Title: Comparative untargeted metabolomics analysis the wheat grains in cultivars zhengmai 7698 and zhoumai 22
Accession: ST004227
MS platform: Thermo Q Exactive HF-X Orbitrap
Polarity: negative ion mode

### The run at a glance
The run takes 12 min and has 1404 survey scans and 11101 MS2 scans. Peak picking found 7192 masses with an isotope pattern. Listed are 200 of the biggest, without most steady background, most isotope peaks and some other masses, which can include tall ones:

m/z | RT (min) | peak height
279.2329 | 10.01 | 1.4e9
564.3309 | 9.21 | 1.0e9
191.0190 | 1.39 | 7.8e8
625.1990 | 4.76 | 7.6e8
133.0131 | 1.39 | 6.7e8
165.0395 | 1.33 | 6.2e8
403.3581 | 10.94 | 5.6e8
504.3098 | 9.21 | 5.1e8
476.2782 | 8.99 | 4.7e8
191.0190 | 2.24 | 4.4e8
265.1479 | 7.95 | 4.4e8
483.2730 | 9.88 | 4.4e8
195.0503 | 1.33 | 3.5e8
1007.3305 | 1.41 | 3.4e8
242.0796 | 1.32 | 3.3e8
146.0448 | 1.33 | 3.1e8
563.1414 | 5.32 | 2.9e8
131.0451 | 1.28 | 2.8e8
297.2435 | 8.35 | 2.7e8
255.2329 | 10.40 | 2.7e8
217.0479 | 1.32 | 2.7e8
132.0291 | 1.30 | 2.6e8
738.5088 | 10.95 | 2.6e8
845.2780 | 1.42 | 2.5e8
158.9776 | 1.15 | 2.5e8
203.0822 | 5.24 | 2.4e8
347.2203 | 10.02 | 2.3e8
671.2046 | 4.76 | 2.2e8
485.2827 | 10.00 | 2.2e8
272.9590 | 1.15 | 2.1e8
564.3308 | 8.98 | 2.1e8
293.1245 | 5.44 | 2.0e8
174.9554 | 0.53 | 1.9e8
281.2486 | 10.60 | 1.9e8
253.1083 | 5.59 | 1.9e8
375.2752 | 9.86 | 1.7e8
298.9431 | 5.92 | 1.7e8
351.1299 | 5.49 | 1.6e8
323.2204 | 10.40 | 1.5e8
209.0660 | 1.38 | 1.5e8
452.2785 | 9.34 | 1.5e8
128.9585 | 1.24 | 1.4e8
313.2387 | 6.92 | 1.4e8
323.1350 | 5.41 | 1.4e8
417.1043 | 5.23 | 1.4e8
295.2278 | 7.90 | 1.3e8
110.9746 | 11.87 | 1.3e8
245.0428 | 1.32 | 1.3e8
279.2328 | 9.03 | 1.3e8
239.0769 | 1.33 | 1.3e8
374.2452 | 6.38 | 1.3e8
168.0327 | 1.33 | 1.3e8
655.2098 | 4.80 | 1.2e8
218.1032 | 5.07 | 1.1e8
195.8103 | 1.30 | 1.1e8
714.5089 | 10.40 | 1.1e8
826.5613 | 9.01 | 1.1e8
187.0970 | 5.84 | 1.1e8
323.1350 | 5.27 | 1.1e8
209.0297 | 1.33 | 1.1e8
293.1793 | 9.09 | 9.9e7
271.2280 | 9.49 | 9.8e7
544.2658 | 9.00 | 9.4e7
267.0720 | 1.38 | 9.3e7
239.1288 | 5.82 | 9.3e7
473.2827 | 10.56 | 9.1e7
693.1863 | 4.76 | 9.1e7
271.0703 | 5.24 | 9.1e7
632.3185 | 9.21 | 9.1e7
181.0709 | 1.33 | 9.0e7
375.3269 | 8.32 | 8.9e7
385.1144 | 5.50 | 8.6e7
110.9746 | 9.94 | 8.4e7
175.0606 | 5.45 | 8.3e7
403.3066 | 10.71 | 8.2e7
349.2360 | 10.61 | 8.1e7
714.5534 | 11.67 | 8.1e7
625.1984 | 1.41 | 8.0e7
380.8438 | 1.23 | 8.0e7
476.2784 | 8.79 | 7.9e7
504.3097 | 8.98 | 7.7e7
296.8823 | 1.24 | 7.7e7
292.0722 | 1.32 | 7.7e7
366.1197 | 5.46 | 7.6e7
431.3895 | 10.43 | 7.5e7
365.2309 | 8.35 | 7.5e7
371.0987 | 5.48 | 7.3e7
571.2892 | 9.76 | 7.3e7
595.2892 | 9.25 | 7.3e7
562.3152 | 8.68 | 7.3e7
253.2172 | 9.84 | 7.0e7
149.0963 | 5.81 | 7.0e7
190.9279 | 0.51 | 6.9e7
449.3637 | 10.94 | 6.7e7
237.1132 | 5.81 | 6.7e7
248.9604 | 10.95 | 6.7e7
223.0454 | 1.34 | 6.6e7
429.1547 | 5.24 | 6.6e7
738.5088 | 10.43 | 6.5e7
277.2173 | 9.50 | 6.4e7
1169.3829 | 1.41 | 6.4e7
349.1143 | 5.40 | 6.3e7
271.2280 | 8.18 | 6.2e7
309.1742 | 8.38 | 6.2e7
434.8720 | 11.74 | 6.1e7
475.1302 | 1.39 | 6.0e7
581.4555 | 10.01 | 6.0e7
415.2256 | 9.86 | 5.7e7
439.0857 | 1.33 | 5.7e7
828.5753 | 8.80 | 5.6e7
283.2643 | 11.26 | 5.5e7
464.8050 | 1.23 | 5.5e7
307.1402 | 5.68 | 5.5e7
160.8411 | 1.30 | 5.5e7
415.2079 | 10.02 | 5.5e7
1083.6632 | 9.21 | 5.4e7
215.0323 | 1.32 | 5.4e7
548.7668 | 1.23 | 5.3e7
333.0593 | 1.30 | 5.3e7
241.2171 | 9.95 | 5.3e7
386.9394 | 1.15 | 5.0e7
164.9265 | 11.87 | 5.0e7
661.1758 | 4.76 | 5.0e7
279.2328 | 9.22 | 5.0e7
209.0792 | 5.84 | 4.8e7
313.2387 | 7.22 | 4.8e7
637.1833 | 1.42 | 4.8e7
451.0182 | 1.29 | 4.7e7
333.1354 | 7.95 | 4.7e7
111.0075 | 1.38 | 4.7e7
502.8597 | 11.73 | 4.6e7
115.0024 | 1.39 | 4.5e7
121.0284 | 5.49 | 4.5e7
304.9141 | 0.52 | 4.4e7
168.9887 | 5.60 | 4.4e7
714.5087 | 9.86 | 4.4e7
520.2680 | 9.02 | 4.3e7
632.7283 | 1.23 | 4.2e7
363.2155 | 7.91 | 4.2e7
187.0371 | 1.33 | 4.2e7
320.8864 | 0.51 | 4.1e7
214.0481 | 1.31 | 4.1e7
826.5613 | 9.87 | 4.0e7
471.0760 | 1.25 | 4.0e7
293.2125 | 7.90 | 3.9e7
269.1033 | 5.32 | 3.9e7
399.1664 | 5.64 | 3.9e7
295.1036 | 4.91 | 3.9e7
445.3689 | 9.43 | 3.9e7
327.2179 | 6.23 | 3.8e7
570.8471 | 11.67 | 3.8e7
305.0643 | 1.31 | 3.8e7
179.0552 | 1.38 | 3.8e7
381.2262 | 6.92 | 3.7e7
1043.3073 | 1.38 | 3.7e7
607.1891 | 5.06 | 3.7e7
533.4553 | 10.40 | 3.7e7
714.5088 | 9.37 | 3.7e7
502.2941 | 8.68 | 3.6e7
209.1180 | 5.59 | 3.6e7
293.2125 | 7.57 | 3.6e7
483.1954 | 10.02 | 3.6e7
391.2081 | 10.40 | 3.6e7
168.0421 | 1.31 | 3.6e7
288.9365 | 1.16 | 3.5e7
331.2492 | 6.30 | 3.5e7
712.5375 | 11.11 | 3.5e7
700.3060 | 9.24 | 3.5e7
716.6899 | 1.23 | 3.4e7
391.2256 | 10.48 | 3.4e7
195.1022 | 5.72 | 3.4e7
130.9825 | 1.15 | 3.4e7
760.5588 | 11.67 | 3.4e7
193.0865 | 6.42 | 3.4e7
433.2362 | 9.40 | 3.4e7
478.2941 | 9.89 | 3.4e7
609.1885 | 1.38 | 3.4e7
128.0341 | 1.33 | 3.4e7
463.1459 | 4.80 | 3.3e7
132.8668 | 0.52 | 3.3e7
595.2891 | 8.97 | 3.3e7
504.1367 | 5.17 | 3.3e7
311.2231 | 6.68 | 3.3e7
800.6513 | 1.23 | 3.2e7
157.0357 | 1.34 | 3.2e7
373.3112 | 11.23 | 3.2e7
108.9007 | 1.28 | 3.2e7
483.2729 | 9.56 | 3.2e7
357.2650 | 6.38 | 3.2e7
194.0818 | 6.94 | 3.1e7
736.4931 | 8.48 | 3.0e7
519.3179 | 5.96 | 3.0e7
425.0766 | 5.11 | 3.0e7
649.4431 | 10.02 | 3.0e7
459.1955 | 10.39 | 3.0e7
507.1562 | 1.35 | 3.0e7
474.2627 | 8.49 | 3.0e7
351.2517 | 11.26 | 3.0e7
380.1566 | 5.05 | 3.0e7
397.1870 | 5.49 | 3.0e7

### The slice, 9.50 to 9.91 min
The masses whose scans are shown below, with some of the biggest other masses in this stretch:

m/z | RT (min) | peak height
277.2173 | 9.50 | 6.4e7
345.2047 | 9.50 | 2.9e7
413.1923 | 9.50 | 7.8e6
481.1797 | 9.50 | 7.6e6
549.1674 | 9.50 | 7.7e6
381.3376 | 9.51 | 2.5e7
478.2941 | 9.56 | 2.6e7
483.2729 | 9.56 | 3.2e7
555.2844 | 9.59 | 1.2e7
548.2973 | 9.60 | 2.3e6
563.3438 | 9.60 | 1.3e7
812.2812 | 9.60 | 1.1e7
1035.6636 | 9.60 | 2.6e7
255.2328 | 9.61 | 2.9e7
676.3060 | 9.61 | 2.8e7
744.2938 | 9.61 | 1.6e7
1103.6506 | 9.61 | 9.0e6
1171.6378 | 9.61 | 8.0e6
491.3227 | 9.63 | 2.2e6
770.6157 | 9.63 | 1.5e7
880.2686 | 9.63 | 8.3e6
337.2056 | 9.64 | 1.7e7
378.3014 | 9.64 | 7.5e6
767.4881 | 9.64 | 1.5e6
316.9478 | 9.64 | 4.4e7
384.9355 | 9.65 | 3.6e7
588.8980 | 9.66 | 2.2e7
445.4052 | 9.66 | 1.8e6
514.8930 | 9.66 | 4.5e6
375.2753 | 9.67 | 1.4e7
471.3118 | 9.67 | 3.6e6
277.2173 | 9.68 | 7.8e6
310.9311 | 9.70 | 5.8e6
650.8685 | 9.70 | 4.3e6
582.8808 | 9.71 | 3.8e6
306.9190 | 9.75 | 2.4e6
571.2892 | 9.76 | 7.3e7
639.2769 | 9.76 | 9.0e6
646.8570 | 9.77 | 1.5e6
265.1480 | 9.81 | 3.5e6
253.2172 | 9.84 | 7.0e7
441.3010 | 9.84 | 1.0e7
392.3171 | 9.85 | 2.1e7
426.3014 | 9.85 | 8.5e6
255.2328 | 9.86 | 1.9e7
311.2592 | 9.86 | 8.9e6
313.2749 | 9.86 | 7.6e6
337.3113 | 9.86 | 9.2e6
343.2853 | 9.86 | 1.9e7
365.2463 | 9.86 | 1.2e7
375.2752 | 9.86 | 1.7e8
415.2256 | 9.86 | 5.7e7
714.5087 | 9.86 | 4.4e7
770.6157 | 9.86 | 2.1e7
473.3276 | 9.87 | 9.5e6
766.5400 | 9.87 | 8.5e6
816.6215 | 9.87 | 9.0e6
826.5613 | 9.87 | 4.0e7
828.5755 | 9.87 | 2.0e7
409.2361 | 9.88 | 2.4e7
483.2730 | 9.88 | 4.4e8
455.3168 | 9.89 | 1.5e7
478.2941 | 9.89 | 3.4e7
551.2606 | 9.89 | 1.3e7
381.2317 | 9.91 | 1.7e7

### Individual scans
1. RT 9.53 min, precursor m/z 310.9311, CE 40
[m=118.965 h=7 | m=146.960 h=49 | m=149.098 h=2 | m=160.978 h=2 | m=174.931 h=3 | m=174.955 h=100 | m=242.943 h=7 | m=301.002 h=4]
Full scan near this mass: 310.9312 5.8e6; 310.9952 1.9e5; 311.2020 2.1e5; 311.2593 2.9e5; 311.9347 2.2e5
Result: Reads as inorganic or metal-containing ion. Confidence 0.80.

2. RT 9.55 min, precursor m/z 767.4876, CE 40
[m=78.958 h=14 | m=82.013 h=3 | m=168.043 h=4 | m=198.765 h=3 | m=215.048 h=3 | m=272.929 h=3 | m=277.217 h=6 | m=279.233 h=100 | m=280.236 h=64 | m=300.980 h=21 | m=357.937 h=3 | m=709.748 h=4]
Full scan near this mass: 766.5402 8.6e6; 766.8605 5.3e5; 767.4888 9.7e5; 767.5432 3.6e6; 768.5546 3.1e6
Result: Ion formula C42H72O10P-; adduct and structure open. The spectrum may be mixed.

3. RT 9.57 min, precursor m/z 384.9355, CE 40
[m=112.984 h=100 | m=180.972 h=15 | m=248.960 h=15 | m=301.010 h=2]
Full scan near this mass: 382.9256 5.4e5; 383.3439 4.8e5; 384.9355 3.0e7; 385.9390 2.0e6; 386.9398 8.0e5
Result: Reads as salt cluster ion (C6O6F9Na2-). Confidence 0.96.

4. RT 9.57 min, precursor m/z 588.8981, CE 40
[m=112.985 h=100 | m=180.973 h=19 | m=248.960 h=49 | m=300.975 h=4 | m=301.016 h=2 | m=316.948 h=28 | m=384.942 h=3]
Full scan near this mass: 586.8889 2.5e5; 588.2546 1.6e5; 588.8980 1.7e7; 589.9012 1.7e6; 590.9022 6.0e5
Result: Reads as inorganic or metal-containing ion. Confidence 0.80.

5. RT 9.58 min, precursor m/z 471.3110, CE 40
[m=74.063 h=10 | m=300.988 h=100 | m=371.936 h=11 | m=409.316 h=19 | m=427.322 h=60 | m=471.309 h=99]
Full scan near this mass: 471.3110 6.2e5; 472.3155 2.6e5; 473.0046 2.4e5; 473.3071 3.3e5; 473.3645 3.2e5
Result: Best ion formula, uncertain: C29H43O5-.

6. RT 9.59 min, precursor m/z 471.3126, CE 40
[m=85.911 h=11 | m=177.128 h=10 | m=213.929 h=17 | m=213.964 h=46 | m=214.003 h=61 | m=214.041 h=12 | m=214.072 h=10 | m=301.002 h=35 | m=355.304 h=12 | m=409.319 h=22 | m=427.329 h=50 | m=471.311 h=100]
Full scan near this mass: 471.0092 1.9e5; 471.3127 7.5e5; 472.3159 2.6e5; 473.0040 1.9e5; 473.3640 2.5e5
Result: Ion formula C29H43O5-; adduct and structure open. A better scan would help confirm this. Some main peaks are unassigned, so the spectrum may be mixed.

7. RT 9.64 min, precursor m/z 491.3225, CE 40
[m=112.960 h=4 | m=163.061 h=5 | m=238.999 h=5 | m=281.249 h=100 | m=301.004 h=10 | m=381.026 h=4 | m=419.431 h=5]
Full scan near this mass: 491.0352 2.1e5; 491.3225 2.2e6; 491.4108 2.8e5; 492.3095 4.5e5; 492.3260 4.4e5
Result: Ion formula C25H47O9-; adduct and structure open.

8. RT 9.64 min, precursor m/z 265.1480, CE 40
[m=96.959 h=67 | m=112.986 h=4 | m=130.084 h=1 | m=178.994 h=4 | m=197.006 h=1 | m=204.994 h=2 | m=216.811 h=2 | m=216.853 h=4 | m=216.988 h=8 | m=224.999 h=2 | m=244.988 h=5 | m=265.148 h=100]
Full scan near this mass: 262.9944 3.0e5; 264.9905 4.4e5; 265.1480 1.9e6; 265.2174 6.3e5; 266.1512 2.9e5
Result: Candidate ion formulas, none certain: C12H25O4S-, score 0.12. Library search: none.

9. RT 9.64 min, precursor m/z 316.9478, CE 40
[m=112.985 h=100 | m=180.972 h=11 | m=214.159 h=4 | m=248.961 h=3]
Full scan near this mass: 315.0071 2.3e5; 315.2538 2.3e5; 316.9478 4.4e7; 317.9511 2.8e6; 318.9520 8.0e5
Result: Ion formula C13H2O8P-; adduct and structure open. Possibly formed in the source. Some main peaks are unassigned, so the spectrum may be mixed.

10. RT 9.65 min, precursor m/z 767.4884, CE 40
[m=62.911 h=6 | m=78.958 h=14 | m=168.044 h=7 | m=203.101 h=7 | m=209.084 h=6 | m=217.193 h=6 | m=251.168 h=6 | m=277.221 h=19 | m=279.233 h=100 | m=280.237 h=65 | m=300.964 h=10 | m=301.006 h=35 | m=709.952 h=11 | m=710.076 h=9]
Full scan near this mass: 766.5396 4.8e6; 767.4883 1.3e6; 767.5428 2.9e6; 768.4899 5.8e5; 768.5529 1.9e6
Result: Ion formula C42H72O10P-; adduct and structure open. The spectrum may be mixed.

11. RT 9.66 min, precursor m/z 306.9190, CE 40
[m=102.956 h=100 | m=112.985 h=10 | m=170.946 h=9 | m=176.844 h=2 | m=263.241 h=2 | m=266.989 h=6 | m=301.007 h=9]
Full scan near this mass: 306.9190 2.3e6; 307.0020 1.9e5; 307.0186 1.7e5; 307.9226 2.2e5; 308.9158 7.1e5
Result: Reads as inorganic or metal-containing ion. Confidence 0.80.

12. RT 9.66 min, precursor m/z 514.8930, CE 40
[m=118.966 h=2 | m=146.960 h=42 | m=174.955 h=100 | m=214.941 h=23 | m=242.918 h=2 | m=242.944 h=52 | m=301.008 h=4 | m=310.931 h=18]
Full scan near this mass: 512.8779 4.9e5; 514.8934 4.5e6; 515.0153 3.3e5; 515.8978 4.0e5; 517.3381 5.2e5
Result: Reads as inorganic or metal-containing ion. A better scan would help confirm this. Confidence 0.78.

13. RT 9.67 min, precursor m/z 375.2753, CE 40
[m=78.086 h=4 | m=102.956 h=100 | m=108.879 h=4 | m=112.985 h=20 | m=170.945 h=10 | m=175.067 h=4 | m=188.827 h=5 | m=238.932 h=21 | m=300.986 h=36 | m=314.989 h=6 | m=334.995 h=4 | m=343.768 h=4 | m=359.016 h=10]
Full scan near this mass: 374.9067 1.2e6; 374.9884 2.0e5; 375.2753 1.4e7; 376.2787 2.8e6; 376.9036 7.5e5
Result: Best ion formula, uncertain: C20H39O6-. A better scan would help confirm this. Some main peaks are unassigned, so the spectrum may be mixed.

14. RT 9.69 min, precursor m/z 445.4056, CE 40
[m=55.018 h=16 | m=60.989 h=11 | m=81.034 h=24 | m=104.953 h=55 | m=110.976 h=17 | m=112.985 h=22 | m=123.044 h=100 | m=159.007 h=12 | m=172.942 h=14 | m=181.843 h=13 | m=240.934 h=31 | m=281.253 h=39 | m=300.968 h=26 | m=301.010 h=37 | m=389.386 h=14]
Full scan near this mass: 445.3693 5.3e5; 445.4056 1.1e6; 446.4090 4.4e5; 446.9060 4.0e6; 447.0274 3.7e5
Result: No formula scored well. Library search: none. The spectrum may be mixed.

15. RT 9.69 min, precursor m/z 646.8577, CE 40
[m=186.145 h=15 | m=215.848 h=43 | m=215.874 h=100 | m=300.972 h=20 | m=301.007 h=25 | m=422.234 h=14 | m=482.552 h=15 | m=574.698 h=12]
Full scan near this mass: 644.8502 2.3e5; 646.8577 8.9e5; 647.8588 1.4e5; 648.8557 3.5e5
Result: Reads as inorganic or metal-containing ion. Confidence 0.65.

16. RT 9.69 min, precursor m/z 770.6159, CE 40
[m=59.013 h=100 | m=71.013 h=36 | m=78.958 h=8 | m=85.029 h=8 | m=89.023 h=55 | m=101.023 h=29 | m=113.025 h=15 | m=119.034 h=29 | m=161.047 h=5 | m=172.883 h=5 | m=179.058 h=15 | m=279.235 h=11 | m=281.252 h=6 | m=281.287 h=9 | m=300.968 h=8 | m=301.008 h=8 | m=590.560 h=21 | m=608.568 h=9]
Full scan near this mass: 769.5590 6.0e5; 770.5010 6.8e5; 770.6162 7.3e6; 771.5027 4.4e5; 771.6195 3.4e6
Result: Probably HexCer 38:1;O3, C44H85NO9, as [M-H]-. Confidence 0.87.
Peak assignments: 59.013: C2H3O2-; 71.013: C3H3O2-; 85.029: C4H5O2-; 89.023: C3H5O3-; 101.023: C4H5O3-; 119.034: C4H7O4-; 179.058: C9H9NO3-•

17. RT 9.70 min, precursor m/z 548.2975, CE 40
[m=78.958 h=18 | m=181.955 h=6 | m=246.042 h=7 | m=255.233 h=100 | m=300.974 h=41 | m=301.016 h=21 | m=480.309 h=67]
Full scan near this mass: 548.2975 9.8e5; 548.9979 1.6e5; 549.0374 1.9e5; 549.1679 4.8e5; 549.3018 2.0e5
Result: Best ion formula, uncertain: C24H48NNaO9P-. This ion alone may not settle the call.

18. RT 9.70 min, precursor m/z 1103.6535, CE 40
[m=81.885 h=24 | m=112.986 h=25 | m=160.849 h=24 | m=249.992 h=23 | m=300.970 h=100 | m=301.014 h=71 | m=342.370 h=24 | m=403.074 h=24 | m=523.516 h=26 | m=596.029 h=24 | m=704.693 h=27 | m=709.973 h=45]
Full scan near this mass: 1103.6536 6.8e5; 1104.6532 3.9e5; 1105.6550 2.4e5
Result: Best ion formula, uncertain: C60H95O18-. A better scan would help confirm this.

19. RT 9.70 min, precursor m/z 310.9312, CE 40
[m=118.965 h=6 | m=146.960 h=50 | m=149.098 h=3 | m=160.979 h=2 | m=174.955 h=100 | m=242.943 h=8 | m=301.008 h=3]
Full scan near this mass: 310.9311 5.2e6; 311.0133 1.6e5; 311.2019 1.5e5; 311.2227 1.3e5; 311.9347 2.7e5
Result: Reads as inorganic or metal-containing ion. Confidence 0.80.

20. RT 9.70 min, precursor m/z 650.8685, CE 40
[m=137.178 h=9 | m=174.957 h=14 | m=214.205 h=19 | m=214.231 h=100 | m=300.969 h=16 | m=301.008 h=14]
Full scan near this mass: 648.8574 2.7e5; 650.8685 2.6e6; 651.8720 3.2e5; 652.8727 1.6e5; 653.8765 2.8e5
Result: Reads as inorganic or metal-containing ion. A better scan would help confirm this. Confidence 0.78.

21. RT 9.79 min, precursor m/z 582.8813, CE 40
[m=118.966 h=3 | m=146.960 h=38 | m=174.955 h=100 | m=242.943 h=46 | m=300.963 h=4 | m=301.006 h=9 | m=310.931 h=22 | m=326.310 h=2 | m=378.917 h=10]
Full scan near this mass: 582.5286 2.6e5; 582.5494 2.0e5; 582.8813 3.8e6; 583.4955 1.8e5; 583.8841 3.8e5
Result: Reads as inorganic or metal-containing ion. Confidence 0.80.

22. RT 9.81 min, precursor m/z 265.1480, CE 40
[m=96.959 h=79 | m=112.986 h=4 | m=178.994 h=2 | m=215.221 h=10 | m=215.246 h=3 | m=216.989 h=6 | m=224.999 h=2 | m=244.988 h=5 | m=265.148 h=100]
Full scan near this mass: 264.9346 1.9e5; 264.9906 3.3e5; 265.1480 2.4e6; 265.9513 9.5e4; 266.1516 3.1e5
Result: Candidate ion formulas, none certain: C12H25O4S-, score 0.38. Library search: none.

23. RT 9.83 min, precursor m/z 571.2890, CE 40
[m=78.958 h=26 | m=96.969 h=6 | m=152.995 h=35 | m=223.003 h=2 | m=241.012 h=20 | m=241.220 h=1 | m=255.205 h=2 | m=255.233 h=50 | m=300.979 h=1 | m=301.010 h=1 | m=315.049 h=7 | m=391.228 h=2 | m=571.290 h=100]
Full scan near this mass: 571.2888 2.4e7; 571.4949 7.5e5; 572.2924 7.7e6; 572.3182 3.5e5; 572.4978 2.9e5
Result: Lipid LPI 16:0 (C25H49O12P, [M-H]-), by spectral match. Class: lysophosphatidylinositol.
Peak assignments: 78.958: O3P-; 96.969: H2O4P-; 152.995: C3H6O5P-; 571.290: C25H48O12P- (precursor)

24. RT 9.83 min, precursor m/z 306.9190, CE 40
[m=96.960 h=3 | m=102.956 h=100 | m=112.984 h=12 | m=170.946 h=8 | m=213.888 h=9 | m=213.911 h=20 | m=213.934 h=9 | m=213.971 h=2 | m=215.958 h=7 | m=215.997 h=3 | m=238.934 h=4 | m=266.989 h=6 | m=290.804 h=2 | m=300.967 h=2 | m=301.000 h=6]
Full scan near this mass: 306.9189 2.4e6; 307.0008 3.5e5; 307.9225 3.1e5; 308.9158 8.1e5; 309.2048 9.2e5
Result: Reads as inorganic or metal-containing ion. Confidence 0.65.

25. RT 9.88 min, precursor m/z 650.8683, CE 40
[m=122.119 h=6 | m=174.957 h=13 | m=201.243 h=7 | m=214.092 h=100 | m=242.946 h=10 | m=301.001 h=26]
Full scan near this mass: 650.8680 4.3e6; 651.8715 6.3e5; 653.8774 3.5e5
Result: Reads as inorganic or metal-containing ion. A better scan would help confirm this. Confidence 0.78.

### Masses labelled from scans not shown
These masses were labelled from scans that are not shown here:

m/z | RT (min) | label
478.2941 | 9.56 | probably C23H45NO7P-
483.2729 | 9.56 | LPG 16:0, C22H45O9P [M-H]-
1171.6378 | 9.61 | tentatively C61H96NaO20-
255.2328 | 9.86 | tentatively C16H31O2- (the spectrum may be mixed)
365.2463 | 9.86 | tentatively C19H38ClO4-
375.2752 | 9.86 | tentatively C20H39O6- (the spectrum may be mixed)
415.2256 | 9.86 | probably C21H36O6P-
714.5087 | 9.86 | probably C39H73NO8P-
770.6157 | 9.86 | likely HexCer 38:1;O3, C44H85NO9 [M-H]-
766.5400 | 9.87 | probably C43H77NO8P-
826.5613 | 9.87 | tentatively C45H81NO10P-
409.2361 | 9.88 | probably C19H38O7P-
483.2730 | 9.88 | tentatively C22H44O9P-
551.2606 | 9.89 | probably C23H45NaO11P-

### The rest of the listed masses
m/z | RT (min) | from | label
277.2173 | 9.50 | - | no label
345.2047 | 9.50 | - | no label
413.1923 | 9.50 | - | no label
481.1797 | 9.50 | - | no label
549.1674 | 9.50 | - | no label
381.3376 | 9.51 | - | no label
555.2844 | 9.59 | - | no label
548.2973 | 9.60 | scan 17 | tentatively C24H48NNaO9P-
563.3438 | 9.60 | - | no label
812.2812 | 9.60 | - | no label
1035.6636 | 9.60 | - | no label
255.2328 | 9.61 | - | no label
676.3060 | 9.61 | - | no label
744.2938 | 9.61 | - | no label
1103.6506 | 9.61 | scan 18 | tentatively C60H95O18-
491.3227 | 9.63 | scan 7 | probably C25H47O9-
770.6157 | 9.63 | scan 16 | likely HexCer 38:1;O3, C44H85NO9 [M-H]-
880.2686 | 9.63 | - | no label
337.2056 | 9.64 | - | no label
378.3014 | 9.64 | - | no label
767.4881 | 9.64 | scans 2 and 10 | probably C42H72O10P- (the spectrum may be mixed)
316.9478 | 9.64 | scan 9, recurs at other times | probably C13H2O8P- (the spectrum may be mixed) (perhaps background, or a peak's tail)
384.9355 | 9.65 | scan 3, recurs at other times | probably a salt cluster ion (perhaps background, or a peak's tail)
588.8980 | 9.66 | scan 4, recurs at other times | probably an inorganic or metal-containing ion (perhaps background, or a peak's tail)
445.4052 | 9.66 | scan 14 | no label
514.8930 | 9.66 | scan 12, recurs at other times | probably an inorganic or metal-containing ion (perhaps background, or a peak's tail)
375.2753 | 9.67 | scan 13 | tentatively C20H39O6- (the spectrum may be mixed)
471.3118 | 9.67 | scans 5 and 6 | tentatively C29H43O5-
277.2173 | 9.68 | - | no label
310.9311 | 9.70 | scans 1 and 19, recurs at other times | probably an inorganic or metal-containing ion (perhaps background, or a peak's tail)
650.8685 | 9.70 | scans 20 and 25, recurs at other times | probably an inorganic or metal-containing ion (perhaps background, or a peak's tail)
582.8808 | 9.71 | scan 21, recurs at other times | probably an inorganic or metal-containing ion (perhaps background, or a peak's tail)
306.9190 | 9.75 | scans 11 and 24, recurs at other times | probably an inorganic or metal-containing ion (perhaps background, or a peak's tail)
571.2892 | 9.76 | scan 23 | putatively LPI 16:0, C25H49O12P [M-H]-
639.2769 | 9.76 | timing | probably [M-H+HCOONa]- of the molecule that gives 571.2892 (putatively LPI 16:0)
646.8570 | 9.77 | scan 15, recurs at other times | probably an inorganic or metal-containing ion (perhaps background, or a peak's tail)
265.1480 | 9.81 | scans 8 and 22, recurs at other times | no label (perhaps background, or a peak's tail)
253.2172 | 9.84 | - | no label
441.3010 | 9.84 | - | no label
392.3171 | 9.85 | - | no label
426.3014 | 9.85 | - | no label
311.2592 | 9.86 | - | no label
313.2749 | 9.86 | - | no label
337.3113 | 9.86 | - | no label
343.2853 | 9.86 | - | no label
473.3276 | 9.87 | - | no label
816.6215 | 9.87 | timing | probably [M+HCOO]- of the molecule that gives 770.6157 (likely HexCer 38:1;O3)
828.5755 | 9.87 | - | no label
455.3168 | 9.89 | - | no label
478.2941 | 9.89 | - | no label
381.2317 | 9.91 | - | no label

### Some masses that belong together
- At 9.76 min, 2 masses probably come from one molecule, putatively LPI 16:0 (C25H49O12P): 571.2892 [M-H]- and 639.2769 [M-H+HCOONa]-.
- At 9.86 min, 2 masses probably come from one molecule, likely HexCer 38:1;O3 (C44H85NO9): 770.6157 [M-H]- and 816.6215 [M+HCOO]-.